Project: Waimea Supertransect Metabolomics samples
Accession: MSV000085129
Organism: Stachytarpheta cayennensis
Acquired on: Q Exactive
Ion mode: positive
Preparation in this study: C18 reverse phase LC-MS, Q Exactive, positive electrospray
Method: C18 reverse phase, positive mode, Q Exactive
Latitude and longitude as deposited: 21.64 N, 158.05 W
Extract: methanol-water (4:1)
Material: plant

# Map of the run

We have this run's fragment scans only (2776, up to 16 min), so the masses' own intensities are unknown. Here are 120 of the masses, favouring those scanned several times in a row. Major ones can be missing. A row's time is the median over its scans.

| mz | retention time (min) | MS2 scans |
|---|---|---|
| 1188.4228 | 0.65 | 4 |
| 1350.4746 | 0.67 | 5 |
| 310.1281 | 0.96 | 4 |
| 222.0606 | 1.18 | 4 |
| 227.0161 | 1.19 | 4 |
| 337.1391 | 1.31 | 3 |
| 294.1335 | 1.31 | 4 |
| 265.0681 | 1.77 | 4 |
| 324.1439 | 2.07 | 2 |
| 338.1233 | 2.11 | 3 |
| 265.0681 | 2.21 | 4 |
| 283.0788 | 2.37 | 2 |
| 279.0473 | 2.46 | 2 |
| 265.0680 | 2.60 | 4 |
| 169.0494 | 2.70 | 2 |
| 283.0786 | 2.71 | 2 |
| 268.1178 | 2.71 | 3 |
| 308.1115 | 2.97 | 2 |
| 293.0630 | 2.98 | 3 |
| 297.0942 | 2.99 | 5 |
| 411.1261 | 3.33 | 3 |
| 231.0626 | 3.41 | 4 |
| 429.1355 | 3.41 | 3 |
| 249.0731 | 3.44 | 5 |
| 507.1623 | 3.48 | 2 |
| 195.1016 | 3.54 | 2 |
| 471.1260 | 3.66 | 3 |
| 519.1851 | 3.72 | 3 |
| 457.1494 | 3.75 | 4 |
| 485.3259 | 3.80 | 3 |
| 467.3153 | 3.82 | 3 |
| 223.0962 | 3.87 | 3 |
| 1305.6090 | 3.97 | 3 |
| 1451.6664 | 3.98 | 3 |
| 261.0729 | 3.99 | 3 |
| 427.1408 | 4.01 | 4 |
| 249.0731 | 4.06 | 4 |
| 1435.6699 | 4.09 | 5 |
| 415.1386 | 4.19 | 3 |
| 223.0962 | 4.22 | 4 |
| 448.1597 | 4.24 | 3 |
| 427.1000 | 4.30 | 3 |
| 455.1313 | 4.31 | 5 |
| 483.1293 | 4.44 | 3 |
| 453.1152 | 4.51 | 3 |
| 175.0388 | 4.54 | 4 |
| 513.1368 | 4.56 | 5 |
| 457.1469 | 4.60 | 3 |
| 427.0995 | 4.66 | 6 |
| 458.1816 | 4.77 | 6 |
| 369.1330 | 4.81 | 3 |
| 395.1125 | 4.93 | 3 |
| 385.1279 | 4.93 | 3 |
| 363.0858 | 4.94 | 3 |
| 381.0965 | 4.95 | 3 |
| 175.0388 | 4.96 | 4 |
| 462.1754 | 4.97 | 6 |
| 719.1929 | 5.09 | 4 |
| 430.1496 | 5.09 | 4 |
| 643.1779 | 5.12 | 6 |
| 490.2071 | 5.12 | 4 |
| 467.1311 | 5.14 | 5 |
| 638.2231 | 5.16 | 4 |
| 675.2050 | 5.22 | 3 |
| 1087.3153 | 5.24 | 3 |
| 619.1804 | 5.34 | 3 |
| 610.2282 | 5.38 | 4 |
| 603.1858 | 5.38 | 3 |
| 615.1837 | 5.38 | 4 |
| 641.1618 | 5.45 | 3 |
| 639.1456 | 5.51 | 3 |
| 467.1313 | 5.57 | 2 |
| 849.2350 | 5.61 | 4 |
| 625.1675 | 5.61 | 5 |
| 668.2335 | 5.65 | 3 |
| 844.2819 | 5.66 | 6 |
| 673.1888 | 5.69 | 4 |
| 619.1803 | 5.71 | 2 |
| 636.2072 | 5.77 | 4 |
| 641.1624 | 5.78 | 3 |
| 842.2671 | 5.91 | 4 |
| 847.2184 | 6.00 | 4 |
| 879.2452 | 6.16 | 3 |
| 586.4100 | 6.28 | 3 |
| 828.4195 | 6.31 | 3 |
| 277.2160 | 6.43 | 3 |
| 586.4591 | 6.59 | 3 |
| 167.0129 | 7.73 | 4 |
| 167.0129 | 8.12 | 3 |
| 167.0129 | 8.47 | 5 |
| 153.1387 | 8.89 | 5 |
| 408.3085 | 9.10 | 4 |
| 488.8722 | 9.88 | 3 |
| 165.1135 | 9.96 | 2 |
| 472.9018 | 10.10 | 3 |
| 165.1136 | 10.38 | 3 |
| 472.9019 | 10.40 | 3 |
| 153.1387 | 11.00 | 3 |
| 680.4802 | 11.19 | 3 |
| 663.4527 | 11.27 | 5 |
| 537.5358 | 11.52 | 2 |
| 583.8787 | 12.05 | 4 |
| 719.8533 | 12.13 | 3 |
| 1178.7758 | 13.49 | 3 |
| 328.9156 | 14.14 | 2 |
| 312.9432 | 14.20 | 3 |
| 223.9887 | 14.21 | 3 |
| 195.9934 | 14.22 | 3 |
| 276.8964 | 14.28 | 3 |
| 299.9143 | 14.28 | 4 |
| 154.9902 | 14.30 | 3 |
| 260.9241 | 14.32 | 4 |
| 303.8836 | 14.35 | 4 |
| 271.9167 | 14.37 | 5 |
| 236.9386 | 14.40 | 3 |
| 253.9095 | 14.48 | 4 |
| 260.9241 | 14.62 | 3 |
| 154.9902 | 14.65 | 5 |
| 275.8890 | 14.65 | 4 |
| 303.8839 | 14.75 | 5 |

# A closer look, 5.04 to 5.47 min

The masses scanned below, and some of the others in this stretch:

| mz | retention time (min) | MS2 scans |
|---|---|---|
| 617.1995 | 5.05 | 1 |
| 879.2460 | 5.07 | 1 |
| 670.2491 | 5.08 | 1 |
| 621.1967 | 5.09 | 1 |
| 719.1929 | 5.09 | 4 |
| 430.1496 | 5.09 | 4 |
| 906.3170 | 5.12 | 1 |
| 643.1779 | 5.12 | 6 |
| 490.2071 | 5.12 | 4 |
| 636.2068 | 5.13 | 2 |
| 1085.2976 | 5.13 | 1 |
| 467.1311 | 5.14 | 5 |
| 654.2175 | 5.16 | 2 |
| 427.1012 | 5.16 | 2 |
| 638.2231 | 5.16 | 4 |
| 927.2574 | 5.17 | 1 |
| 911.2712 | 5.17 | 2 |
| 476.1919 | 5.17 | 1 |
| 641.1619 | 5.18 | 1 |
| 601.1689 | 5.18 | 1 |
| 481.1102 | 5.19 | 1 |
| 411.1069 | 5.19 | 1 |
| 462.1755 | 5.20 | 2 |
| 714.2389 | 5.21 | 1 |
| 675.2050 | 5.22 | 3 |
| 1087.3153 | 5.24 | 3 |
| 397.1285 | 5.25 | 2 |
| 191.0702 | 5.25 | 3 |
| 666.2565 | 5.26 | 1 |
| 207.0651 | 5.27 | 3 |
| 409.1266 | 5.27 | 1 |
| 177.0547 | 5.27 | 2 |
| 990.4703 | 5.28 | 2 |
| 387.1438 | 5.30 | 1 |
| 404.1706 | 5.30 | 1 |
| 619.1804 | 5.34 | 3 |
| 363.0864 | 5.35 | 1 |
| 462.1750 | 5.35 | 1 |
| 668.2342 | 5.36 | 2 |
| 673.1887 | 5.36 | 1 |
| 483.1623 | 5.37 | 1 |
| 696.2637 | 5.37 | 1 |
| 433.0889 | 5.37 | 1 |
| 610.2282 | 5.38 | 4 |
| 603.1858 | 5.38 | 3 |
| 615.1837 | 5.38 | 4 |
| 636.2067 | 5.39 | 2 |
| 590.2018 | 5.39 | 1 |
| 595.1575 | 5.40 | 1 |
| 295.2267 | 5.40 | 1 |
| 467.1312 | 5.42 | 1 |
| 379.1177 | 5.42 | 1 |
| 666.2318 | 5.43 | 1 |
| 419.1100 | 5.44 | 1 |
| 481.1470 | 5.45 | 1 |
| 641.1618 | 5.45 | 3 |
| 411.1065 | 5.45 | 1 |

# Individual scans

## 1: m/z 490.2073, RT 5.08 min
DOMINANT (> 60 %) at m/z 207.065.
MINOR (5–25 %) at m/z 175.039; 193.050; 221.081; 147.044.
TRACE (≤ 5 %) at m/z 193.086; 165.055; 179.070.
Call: Best ion formula, uncertain: C25H32NO9+. Estimated probability 0.51.
Annotated peaks: 221.081 C12H13O4+ | 207.065 C11H11O4+ | 193.050 C10H9O4+ | 175.039 C10H7O3+ | 147.044 C9H7O2+

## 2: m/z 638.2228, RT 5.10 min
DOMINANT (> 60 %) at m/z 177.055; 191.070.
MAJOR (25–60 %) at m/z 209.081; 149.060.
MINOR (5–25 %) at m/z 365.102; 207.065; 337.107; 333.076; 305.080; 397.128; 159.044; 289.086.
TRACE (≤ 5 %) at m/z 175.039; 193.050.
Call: C33H36NO12+; most likely C33H32O12 as [M+NH4]+. No structure assigned. Estimated probability 0.91.
Annotated peaks: 397.128 C22H21O7+ | 365.102 C21H17O6+ | 337.107 C20H17O5+ | 333.076 C20H13O5+ | 289.086 C19H13O3+ | 209.081 C11H13O4+ | 207.065 C11H11O4+ | 191.070 C11H11O3+ | 177.055 C10H9O3+ | 175.039 C10H7O3+ | 159.044 C10H7O2+ | 149.060 C9H9O2+

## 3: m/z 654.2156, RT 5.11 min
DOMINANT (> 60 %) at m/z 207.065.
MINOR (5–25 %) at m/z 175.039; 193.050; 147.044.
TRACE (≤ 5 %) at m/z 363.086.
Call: C33H36NO13+; most likely C33H32O13 as [M+NH4]+. No structure assigned. Estimated probability 0.93.
Annotated peaks: 363.086 C21H15O6+ | 207.065 C11H11O4+ | 193.050 C10H9O4+ | 175.039 C10H7O3+ | 147.044 C9H7O2+

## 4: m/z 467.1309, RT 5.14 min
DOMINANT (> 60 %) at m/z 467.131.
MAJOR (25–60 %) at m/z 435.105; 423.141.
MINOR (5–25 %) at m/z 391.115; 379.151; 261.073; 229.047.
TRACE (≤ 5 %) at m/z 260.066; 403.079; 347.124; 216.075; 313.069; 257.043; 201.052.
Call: C23H24NaO9+; most likely C23H24O9 as [M+Na]+. No structure assigned. Estimated probability 0.97.
Annotated peaks: 467.131 C23H24NaO9+ precursor | 435.105 C22H20NaO8+ loss of CH4O | 423.141 C22H24NaO7+ loss of CO2 | 391.115 C21H20NaO6+ loss of C2H4O3 | 379.151 C21H24NaO5+ loss of C2O4 | 313.069 C15H14NaO6+ loss of C8H10O3 | 261.073 C12H14NaO5+ | 260.066 C12H13NaO5+• | 257.043 C12H10NaO5+ | 229.047 C11H10NaO4+ | 201.052 C10H10NaO3+

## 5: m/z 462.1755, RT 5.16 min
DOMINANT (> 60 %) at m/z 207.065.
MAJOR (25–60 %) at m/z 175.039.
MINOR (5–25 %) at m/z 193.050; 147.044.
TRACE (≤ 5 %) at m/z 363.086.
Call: Elutes with scan 4, and the two masses fit one molecule, C23H24O9, as [M+Na]+ there and [M+NH4]+ here. That would make the ion C23H28NO9+.
Annotated peaks: 207.065 C11H11O4+ | 193.050 C10H9O4+ | 175.039 C10H7O3+ | 147.044 C9H7O2+

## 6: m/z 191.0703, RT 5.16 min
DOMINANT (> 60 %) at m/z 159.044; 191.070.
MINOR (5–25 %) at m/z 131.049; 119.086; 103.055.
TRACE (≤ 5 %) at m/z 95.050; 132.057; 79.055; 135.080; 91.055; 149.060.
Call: Level 3: related to the [M+H-H2O]+ ion of Sinapyl alcohol, COc1cc(C=CCO)cc(OC)c1O, with -H2 (-2.0157 Da). (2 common, 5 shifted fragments) Ion formula C11H11O3+. The link is tentative.
Annotated peaks: 191.070 C11H11O3+ precursor | 159.044 C10H7O2+ loss of CH4O | 149.060 C9H9O2+ loss of C2H2O | 135.080 C9H11O+ loss of C2O2 | 131.049 C9H7O+ loss of C2H4O2 | 119.086 C9H11+ loss of C2O3 | 103.055 C8H7+ loss of C3H4O3 | 95.050 C6H7O+ loss of C5H4O2 | 91.055 C7H7+ loss of C4H4O3 | 79.055 C6H7+ loss of C5H4O3

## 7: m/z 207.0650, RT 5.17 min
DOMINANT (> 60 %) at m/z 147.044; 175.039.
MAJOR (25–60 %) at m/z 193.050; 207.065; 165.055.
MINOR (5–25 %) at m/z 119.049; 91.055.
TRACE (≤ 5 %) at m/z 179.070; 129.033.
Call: Composition C11H11O4+; not identified further. Estimated probability 1.00.
Annotated peaks: 207.065 C11H11O4+ precursor | 193.050 C10H9O4+ loss of CH2 | 175.039 C10H7O3+ loss of CH4O | 165.055 C9H9O3+ loss of C2H2O | 147.044 C9H7O2+ loss of C2H4O2 | 119.049 C8H7O+ loss of C3H4O3 | 91.055 C7H7+ loss of C4H4O4

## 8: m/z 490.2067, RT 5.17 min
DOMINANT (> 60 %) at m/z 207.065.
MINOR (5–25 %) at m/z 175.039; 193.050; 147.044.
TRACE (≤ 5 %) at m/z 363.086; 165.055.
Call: Best ion formula, uncertain: C25H32NO9+. Estimated probability 0.51.
Annotated peaks: 207.065 C11H11O4+ | 193.050 C10H9O4+ | 175.039 C10H7O3+ | 147.044 C9H7O2+

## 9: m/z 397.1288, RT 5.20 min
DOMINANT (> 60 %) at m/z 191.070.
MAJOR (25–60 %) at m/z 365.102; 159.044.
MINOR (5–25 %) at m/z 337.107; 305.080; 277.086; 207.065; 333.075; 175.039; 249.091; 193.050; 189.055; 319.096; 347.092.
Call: Composition C22H21O7+; not identified further. Estimated probability 0.97.
Annotated peaks: 365.102 C21H17O6+ loss of CH4O | 347.092 C21H15O5+ | 337.107 C20H17O5+ loss of C2H4O2 | 333.075 C20H13O5+ | 305.080 C19H13O4+ loss of C3H8O3 | 277.086 C18H13O3+ loss of C4H8O4 | 249.091 C17H13O2+ loss of C5H8O5 | 207.065 C11H11O4+ loss of C11H10O3 | 193.050 C10H9O4+ | 191.070 C11H11O3+ | 189.055 C11H9O3+ | 175.039 C10H7O3+ | 159.044 C10H7O2+
Structure candidates for C22H20O7 [M+H]+, most likely first: Preussomerin YT2, COC1CCC23Oc4cccc5c4C(Oc4ccc(O)c1c42)(O3)C(OC)CC5=O (13%) | COC(=O)C1=COC2OC3C(=Cc4ccc(C)c(OC)c4)C(=O)OC34C=CC1C24 (3%) | other (84%)

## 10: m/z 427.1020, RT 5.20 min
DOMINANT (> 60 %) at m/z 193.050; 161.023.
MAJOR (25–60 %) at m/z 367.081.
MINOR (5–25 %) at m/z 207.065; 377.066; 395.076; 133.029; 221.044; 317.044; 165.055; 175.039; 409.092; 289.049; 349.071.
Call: Level 4: C22H19O9+.
Annotated peaks: 409.092 C22H17O8+ loss of H2O | 395.076 C21H15O8+ loss of CH4O | 377.066 C21H13O7+ | 367.081 C20H15O7+ loss of C2H4O2 | 349.071 C20H13O6+ loss of C2H6O3 | 207.065 C11H11O4+ | 193.050 C10H9O4+ | 175.039 C10H7O3+ | 165.055 C9H9O3+ | 161.023 C9H5O3+ | 133.029 C8H5O2+

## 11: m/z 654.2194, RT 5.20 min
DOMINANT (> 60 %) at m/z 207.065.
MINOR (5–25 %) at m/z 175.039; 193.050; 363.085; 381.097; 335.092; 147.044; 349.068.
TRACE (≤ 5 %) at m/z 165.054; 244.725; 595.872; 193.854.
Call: C33H36NO13+; most likely C33H32O13 as [M+NH4]+. No structure assigned. Estimated probability 0.93.
Annotated peaks: 381.097 C21H17O7+ | 335.092 C20H15O5+ | 207.065 C11H11O4+ | 193.050 C10H9O4+ | 175.039 C10H7O3+ | 147.044 C9H7O2+

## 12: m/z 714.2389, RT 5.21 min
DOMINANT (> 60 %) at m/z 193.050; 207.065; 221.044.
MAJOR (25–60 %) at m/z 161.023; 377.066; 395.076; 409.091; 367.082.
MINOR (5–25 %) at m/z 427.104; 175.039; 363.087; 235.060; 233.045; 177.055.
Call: C35H40NO15+; most likely C35H36O15 as [M+NH4]+. No structure assigned. Estimated probability 0.90.
Annotated peaks: 427.104 C22H19O9+ | 395.076 C21H15O8+ | 377.066 C21H13O7+ | 367.082 C20H15O7+ | 363.087 C21H15O6+ | 235.060 C12H11O5+ | 233.045 C12H9O5+ | 221.044 C11H9O5+ | 207.065 C11H11O4+ | 193.050 C10H9O4+ | 177.055 C10H9O3+ | 175.039 C10H7O3+ | 161.023 C9H5O3+

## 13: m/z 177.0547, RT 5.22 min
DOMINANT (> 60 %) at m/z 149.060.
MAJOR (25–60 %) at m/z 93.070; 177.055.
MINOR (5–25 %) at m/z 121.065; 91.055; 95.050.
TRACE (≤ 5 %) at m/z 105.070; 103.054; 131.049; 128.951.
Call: Composition C10H9O3+; not identified further. Estimated probability 1.00.
Annotated peaks: 177.055 C10H9O3+ precursor | 149.060 C9H9O2+ loss of CO | 121.065 C8H9O+ loss of C2O2 | 95.050 C6H7O+ loss of C4H2O2 | 93.070 C7H9+ loss of C3O3 | 91.055 C7H7+ loss of C3H2O3

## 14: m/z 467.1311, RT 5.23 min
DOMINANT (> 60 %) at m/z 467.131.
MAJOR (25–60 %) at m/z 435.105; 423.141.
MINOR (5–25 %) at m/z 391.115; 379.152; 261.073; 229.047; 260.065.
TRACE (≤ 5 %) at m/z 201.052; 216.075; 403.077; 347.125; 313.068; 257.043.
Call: C23H24NaO9+; most likely C23H24O9 as [M+Na]+. No structure assigned. Estimated probability 0.97.
Annotated peaks: 467.131 C23H24NaO9+ precursor | 435.105 C22H20NaO8+ loss of CH4O | 423.141 C22H24NaO7+ loss of CO2 | 391.115 C21H20NaO6+ loss of C2H4O3 | 379.152 C21H24NaO5+ loss of C2O4 | 347.125 C20H20NaO4+ loss of C3H4O5 | 313.068 C15H14NaO6+ loss of C8H10O3 | 261.073 C12H14NaO5+ | 260.065 C12H13NaO5+• | 257.043 C12H10NaO5+ | 229.047 C11H10NaO4+ | 201.052 C10H10NaO3+

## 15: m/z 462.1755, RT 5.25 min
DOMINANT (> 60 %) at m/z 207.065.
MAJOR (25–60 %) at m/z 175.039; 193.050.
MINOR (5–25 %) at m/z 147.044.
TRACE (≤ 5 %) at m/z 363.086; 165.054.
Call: Comes out with scan 4, and the two masses fit one molecule, C23H24O9, as [M+Na]+ there and [M+NH4]+ here. That would make the ion C23H28NO9+.
Annotated peaks: 207.065 C11H11O4+ | 193.050 C10H9O4+ | 175.039 C10H7O3+ | 147.044 C9H7O2+

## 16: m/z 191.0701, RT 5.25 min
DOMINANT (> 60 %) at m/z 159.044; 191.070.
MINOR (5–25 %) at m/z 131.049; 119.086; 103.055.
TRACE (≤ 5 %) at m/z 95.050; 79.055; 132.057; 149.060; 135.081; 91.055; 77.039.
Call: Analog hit: Sinapyl alcohol | COc1cc(C=CCO)cc(OC)c1O | [M+H-H2O]+ | delta -2.0157 | -H2. 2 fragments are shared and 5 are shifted. Ion formula C11H11O3+. The formula is firmer than the structure.
Annotated peaks: 191.070 C11H11O3+ precursor | 159.044 C10H7O2+ loss of CH4O | 149.060 C9H9O2+ loss of C2H2O | 135.081 C9H11O+ loss of C2O2 | 131.049 C9H7O+ loss of C2H4O2 | 119.086 C9H11+ loss of C2O3 | 103.055 C8H7+ loss of C3H4O3 | 95.050 C6H7O+ loss of C5H4O2 | 91.055 C7H7+ loss of C4H4O3 | 79.055 C6H7+ loss of C5H4O3 | 77.039 C6H5+ loss of C5H6O3

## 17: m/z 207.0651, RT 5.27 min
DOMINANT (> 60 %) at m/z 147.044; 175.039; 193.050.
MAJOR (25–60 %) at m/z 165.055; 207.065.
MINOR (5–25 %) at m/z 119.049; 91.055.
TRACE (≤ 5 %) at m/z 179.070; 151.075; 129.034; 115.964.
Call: Composition C11H11O4+; not identified further. Estimated probability 1.00.
Annotated peaks: 207.065 C11H11O4+ precursor | 193.050 C10H9O4+ loss of CH2 | 179.070 C10H11O3+ loss of CO | 175.039 C10H7O3+ loss of CH4O | 165.055 C9H9O3+ loss of C2H2O | 147.044 C9H7O2+ loss of C2H4O2 | 119.049 C8H7O+ loss of C3H4O3 | 91.055 C7H7+ loss of C4H4O4

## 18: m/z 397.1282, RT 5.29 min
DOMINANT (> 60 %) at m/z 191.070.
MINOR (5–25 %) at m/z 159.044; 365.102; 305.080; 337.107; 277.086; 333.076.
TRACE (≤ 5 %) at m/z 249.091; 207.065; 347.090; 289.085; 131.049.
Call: Composition C22H21O7+; not identified further. Estimated probability 0.97.
Annotated peaks: 365.102 C21H17O6+ loss of CH4O | 337.107 C20H17O5+ loss of C2H4O2 | 333.076 C20H13O5+ | 305.080 C19H13O4+ loss of C3H8O3 | 277.086 C18H13O3+ loss of C4H8O4 | 191.070 C11H11O3+ | 159.044 C10H7O2+

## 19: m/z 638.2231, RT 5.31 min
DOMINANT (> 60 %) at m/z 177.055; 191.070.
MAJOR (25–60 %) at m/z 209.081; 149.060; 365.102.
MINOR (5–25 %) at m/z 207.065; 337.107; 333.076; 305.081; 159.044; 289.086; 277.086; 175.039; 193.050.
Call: C33H36NO12+; most likely C33H32O12 as [M+NH4]+. No structure assigned. Estimated probability 0.91.
Annotated peaks: 365.102 C21H17O6+ | 337.107 C20H17O5+ | 333.076 C20H13O5+ | 305.081 C19H13O4+ | 289.086 C19H13O3+ | 277.086 C18H13O3+ | 209.081 C11H13O4+ | 207.065 C11H11O4+ | 193.050 C10H9O4+ | 191.070 C11H11O3+ | 177.055 C10H9O3+ | 175.039 C10H7O3+ | 159.044 C10H7O2+ | 149.060 C9H9O2+

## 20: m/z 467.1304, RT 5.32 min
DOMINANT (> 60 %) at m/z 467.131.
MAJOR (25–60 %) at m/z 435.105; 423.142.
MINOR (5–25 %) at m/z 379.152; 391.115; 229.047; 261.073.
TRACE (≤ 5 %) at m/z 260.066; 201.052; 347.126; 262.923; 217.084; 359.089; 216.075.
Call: C23H24NaO9+; most likely C23H24O9 as [M+Na]+. No structure assigned. Estimated probability 0.97.
Annotated peaks: 467.131 C23H24NaO9+ precursor | 435.105 C22H20NaO8+ loss of CH4O | 423.142 C22H24NaO7+ loss of CO2 | 391.115 C21H20NaO6+ loss of C2H4O3 | 379.152 C21H24NaO5+ loss of C2O4 | 359.089 C20H16NaO5+ loss of C3H8O4 | 347.126 C20H20NaO4+ loss of C3H4O5 | 261.073 C12H14NaO5+ | 260.066 C12H13NaO5+• | 229.047 C11H10NaO4+ | 217.084 C11H14NaO3+ | 201.052 C10H10NaO3+

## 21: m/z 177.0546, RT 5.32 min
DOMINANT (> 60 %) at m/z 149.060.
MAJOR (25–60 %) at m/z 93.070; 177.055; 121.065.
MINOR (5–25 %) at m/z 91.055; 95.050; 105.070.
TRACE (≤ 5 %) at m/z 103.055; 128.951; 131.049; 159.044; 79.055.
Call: Composition C10H9O3+; not identified further. Estimated probability 1.00. Class: Benzofurans.
Annotated peaks: 177.055 C10H9O3+ precursor | 149.060 C9H9O2+ loss of CO | 121.065 C8H9O+ loss of C2O2 | 105.070 C8H9+ loss of C2O3 | 95.050 C6H7O+ loss of C4H2O2 | 93.070 C7H9+ loss of C3O3 | 91.055 C7H7+ loss of C3H2O3

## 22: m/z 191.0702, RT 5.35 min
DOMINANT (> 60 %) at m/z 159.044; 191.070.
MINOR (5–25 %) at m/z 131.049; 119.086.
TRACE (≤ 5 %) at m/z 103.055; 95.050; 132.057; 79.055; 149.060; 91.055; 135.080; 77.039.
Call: Level 3: related to the [M+H-H2O]+ ion of Sinapyl alcohol, COc1cc(C=CCO)cc(OC)c1O, with -H2 (-2.0157 Da). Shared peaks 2, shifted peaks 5. Ion formula C11H11O3+. The link is tentative.
Annotated peaks: 191.070 C11H11O3+ precursor | 159.044 C10H7O2+ loss of CH4O | 149.060 C9H9O2+ loss of C2H2O | 135.080 C9H11O+ loss of C2O2 | 131.049 C9H7O+ loss of C2H4O2 | 119.086 C9H11+ loss of C2O3 | 103.055 C8H7+ loss of C3H4O3 | 95.050 C6H7O+ loss of C5H4O2 | 91.055 C7H7+ loss of C4H4O3 | 79.055 C6H7+ loss of C5H4O3 | 77.039 C6H5+ loss of C5H6O3

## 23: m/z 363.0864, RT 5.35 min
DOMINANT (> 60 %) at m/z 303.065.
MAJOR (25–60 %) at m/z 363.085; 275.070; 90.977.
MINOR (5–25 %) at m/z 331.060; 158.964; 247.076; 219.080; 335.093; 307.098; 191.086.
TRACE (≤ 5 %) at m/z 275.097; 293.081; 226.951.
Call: Best ion formula, uncertain: C21H15O6+. Estimated probability 0.81.
Annotated peaks: 363.085 C21H15O6+ precursor | 335.093 C20H15O5+ loss of CO | 331.060 C20H11O5+ loss of CH4O | 307.098 C19H15O4+ loss of C2O2 | 303.065 C19H11O4+ loss of C2H4O2 | 275.070 C18H11O3+ loss of C3H4O3 | 247.076 C17H11O2+ loss of C4H4O4 | 219.080 C16H11O+ loss of C5H4O5 | 191.086 C15H11+ loss of C6H4O6

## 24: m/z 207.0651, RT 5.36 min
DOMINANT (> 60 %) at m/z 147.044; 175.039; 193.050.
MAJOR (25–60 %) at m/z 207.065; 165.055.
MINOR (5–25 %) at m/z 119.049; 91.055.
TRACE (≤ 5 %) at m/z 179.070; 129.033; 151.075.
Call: Composition C11H11O4+; not identified further. Estimated probability 1.00.
Annotated peaks: 207.065 C11H11O4+ precursor | 193.050 C10H9O4+ loss of CH2 | 175.039 C10H7O3+ loss of CH4O | 165.055 C9H9O3+ loss of C2H2O | 147.044 C9H7O2+ loss of C2H4O2 | 119.049 C8H7O+ loss of C3H4O3 | 91.055 C7H7+ loss of C4H4O4

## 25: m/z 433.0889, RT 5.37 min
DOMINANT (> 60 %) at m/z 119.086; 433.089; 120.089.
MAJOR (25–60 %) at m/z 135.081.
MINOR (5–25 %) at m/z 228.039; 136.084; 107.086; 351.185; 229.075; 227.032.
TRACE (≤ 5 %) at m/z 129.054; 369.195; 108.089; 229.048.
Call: C22H18NaO8+; most likely C22H18O8 as [M+Na]+. No structure assigned. Estimated probability 0.92.
Annotated peaks: 433.089 C22H18NaO8+ precursor | 228.039 C11H9NaO4+• | 227.032 C11H8NaO4+ | 135.081 C9H11O+ | 129.054 C6H9O3+ | 119.086 C9H11+ | 107.086 C8H11+

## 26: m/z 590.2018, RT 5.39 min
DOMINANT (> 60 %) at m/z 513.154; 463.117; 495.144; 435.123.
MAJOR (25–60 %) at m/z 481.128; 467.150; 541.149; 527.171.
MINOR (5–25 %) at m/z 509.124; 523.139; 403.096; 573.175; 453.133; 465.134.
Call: C32H32NO10+; most likely C32H28O10 as [M+NH4]+. No structure assigned. Estimated probability 0.92.
Annotated peaks: 573.175 C32H29O10+ loss of NH3 | 541.149 C31H25O9+ | 527.171 C31H27O8+ loss of CH5NO2 | 523.139 C31H23O8+ | 513.154 C30H25O8+ loss of C2H7NO2 | 509.124 C30H21O8+ | 495.144 C30H23O7+ | 481.128 C29H21O7+ | 467.150 C29H23O6+ loss of C3H9NO4 | 465.134 C29H21O6+ | 463.117 C29H19O6+ | 453.133 C28H21O6+ loss of C4H11NO4

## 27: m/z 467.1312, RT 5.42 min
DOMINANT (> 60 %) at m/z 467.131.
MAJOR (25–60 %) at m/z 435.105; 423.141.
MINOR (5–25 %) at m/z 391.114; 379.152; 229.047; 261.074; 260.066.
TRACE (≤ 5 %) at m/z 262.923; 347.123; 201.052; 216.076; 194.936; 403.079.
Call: C23H24NaO9+; most likely C23H24O9 as [M+Na]+. No structure assigned. Estimated probability 0.97.
Annotated peaks: 467.131 C23H24NaO9+ precursor | 435.105 C22H20NaO8+ loss of CH4O | 423.141 C22H24NaO7+ loss of CO2 | 379.152 C21H24NaO5+ loss of C2O4 | 261.074 C12H14NaO5+ | 260.066 C12H13NaO5+• | 229.047 C11H10NaO4+ | 201.052 C10H10NaO3+

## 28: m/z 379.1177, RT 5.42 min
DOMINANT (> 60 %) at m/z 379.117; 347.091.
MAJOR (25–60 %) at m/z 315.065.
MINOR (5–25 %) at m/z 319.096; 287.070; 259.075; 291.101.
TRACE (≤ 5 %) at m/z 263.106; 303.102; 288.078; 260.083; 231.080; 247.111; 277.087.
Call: Composition C22H19O6+; not identified further. Estimated probability 0.99.
Annotated peaks: 379.117 C22H19O6+ precursor | 347.091 C21H15O5+ loss of CH4O | 319.096 C20H15O4+ loss of C2H4O2 | 315.065 C20H11O4+ | 303.102 C20H15O3+ loss of C2H4O3 | 287.070 C19H11O3+ loss of C3H8O3 | 263.106 C18H15O2+ loss of C4H4O4 | 259.075 C18H11O2+ loss of C4H8O4 | 247.111 C18H15O+ loss of C4H4O5 | 231.080 C17H11O+ loss of C5H8O5

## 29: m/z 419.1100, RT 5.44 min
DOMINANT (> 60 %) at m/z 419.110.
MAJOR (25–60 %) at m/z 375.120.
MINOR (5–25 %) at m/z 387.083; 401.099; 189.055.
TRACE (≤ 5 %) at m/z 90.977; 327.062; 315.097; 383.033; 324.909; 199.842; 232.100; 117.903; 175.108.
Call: C22H20NaO7+; most likely C22H20O7 as [M+Na]+. No structure assigned. Estimated probability 0.91.
Annotated peaks: 419.110 C22H20NaO7+ precursor | 401.099 C22H18NaO6+ loss of H2O | 375.120 C21H20NaO5+ loss of CO2 | 189.055 C11H9O3+

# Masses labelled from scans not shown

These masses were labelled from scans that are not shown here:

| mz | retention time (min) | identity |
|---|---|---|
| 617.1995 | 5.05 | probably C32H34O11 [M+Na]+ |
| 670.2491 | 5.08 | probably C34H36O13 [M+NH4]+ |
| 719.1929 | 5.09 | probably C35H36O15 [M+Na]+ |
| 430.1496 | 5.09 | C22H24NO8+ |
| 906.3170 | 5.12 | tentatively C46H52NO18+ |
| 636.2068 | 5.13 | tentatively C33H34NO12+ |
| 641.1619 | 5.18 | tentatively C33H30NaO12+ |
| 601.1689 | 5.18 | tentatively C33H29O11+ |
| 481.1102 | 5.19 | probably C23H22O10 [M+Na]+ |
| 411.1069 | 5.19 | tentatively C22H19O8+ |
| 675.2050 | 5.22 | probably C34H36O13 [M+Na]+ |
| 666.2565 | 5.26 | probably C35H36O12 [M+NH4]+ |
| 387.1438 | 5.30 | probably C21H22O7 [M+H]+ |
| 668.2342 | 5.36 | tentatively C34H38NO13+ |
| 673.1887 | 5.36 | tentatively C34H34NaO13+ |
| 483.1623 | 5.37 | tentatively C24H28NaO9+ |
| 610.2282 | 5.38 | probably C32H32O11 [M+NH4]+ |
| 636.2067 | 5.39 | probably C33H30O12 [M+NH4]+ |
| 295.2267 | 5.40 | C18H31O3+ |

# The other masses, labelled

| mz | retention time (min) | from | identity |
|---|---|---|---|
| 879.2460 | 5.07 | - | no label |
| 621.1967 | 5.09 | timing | probably [M+H]+ of the molecule that gives 638.2231 (C33H32O12) |
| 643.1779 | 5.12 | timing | probably [M+Na]+ of the molecule that gives 638.2231 (C33H32O12) |
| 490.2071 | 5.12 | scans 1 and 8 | tentatively C25H32NO9+ |
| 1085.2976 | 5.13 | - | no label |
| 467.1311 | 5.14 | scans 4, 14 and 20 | probably C23H24O9 [M+Na]+ |
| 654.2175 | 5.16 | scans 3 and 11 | probably C33H32O13 [M+NH4]+ |
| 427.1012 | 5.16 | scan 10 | C22H19O9+ |
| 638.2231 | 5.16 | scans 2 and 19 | probably C33H32O12 [M+NH4]+ |
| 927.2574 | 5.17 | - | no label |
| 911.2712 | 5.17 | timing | probably [2M+Na]+ of the molecule that gives 467.1311 (C23H24O9) |
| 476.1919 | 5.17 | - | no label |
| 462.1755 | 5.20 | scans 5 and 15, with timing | probably [M+NH4]+ of the molecule that gives 467.1311 (C23H24O9) |
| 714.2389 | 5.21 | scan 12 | probably C35H36O15 [M+NH4]+ |
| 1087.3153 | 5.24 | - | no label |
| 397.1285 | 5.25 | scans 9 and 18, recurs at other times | C22H21O7+ (perhaps background, or a peak's tail) |
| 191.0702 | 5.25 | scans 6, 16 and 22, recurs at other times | C11H11O3+ (perhaps background, or a peak's tail) |
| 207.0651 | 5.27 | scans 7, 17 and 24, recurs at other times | C11H11O4+ (perhaps background, or a peak's tail) |
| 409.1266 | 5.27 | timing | probably [M+Na]+ of the molecule that gives 387.1438 (C21H22O7) |
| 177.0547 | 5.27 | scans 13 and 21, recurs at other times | C10H9O3+ (perhaps background, or a peak's tail) |
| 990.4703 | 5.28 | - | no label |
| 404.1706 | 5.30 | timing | probably [M+NH4]+ of the molecule that gives 387.1438 (C21H22O7) |
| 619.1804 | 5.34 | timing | probably [M+H]+ of the molecule that gives 636.2067 (C33H30O12) |
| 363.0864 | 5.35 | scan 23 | tentatively C21H15O6+ |
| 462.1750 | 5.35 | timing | probably [M+NH4]+ of the molecule that gives 467.1312 (C23H24O9) |
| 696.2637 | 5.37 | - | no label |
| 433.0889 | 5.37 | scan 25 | probably C22H18O8 [M+Na]+ |
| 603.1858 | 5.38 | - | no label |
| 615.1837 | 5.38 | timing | probably [M+Na]+ of the molecule that gives 610.2282 (C32H32O11) |
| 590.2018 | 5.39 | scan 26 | probably C32H28O10 [M+NH4]+ |
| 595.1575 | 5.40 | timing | probably [M+Na]+ of the molecule that gives 590.2018 (C32H28O10) |
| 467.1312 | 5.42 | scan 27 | probably C23H24O9 [M+Na]+ |
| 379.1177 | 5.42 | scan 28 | C22H19O6+ |
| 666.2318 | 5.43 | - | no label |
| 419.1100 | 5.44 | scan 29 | probably C22H20O7 [M+Na]+ |
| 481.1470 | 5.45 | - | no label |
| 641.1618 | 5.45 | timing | probably [M+Na]+ of the molecule that gives 636.2067 (C33H30O12) |
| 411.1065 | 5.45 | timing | probably [M+H]+ of the molecule that gives 433.0889 (C22H18O8) |

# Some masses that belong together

- At 5.14 min, 3 masses probably come from one molecule, C23H24O9: 467.1311 [M+Na]+, 462.1755 [M+NH4]+ and 911.2712 [2M+Na]+.
- At 5.16 min, 3 masses probably come from one molecule, C33H32O12: 638.2231 [M+NH4]+, 621.1967 [M+H]+ and 643.1779 [M+Na]+.
- At 5.30 min, 3 masses probably come from one molecule, C21H22O7: 387.1438 [M+H]+, 409.1266 [M+Na]+ and 404.1706 [M+NH4]+.
- At 5.37 min, 2 masses probably come from one molecule, C22H18O8: 433.0889 [M+Na]+ and 411.1065 [M+H]+.
- At 5.38 min, 2 masses probably come from one molecule, C32H32O11: 610.2282 [M+NH4]+ and 615.1837 [M+Na]+.
- At 5.39 min, 3 masses probably come from one molecule, C33H30O12: 636.2067 [M+NH4]+, 619.1804 [M+H]+ and 641.1618 [M+Na]+.
- At 5.39 min, 2 masses probably come from one molecule, C32H28O10: 590.2018 [M+NH4]+ and 595.1575 [M+Na]+.
- At 5.42 min, 2 masses probably come from one molecule, C23H24O9: 467.1312 [M+Na]+ and 462.1750 [M+NH4]+.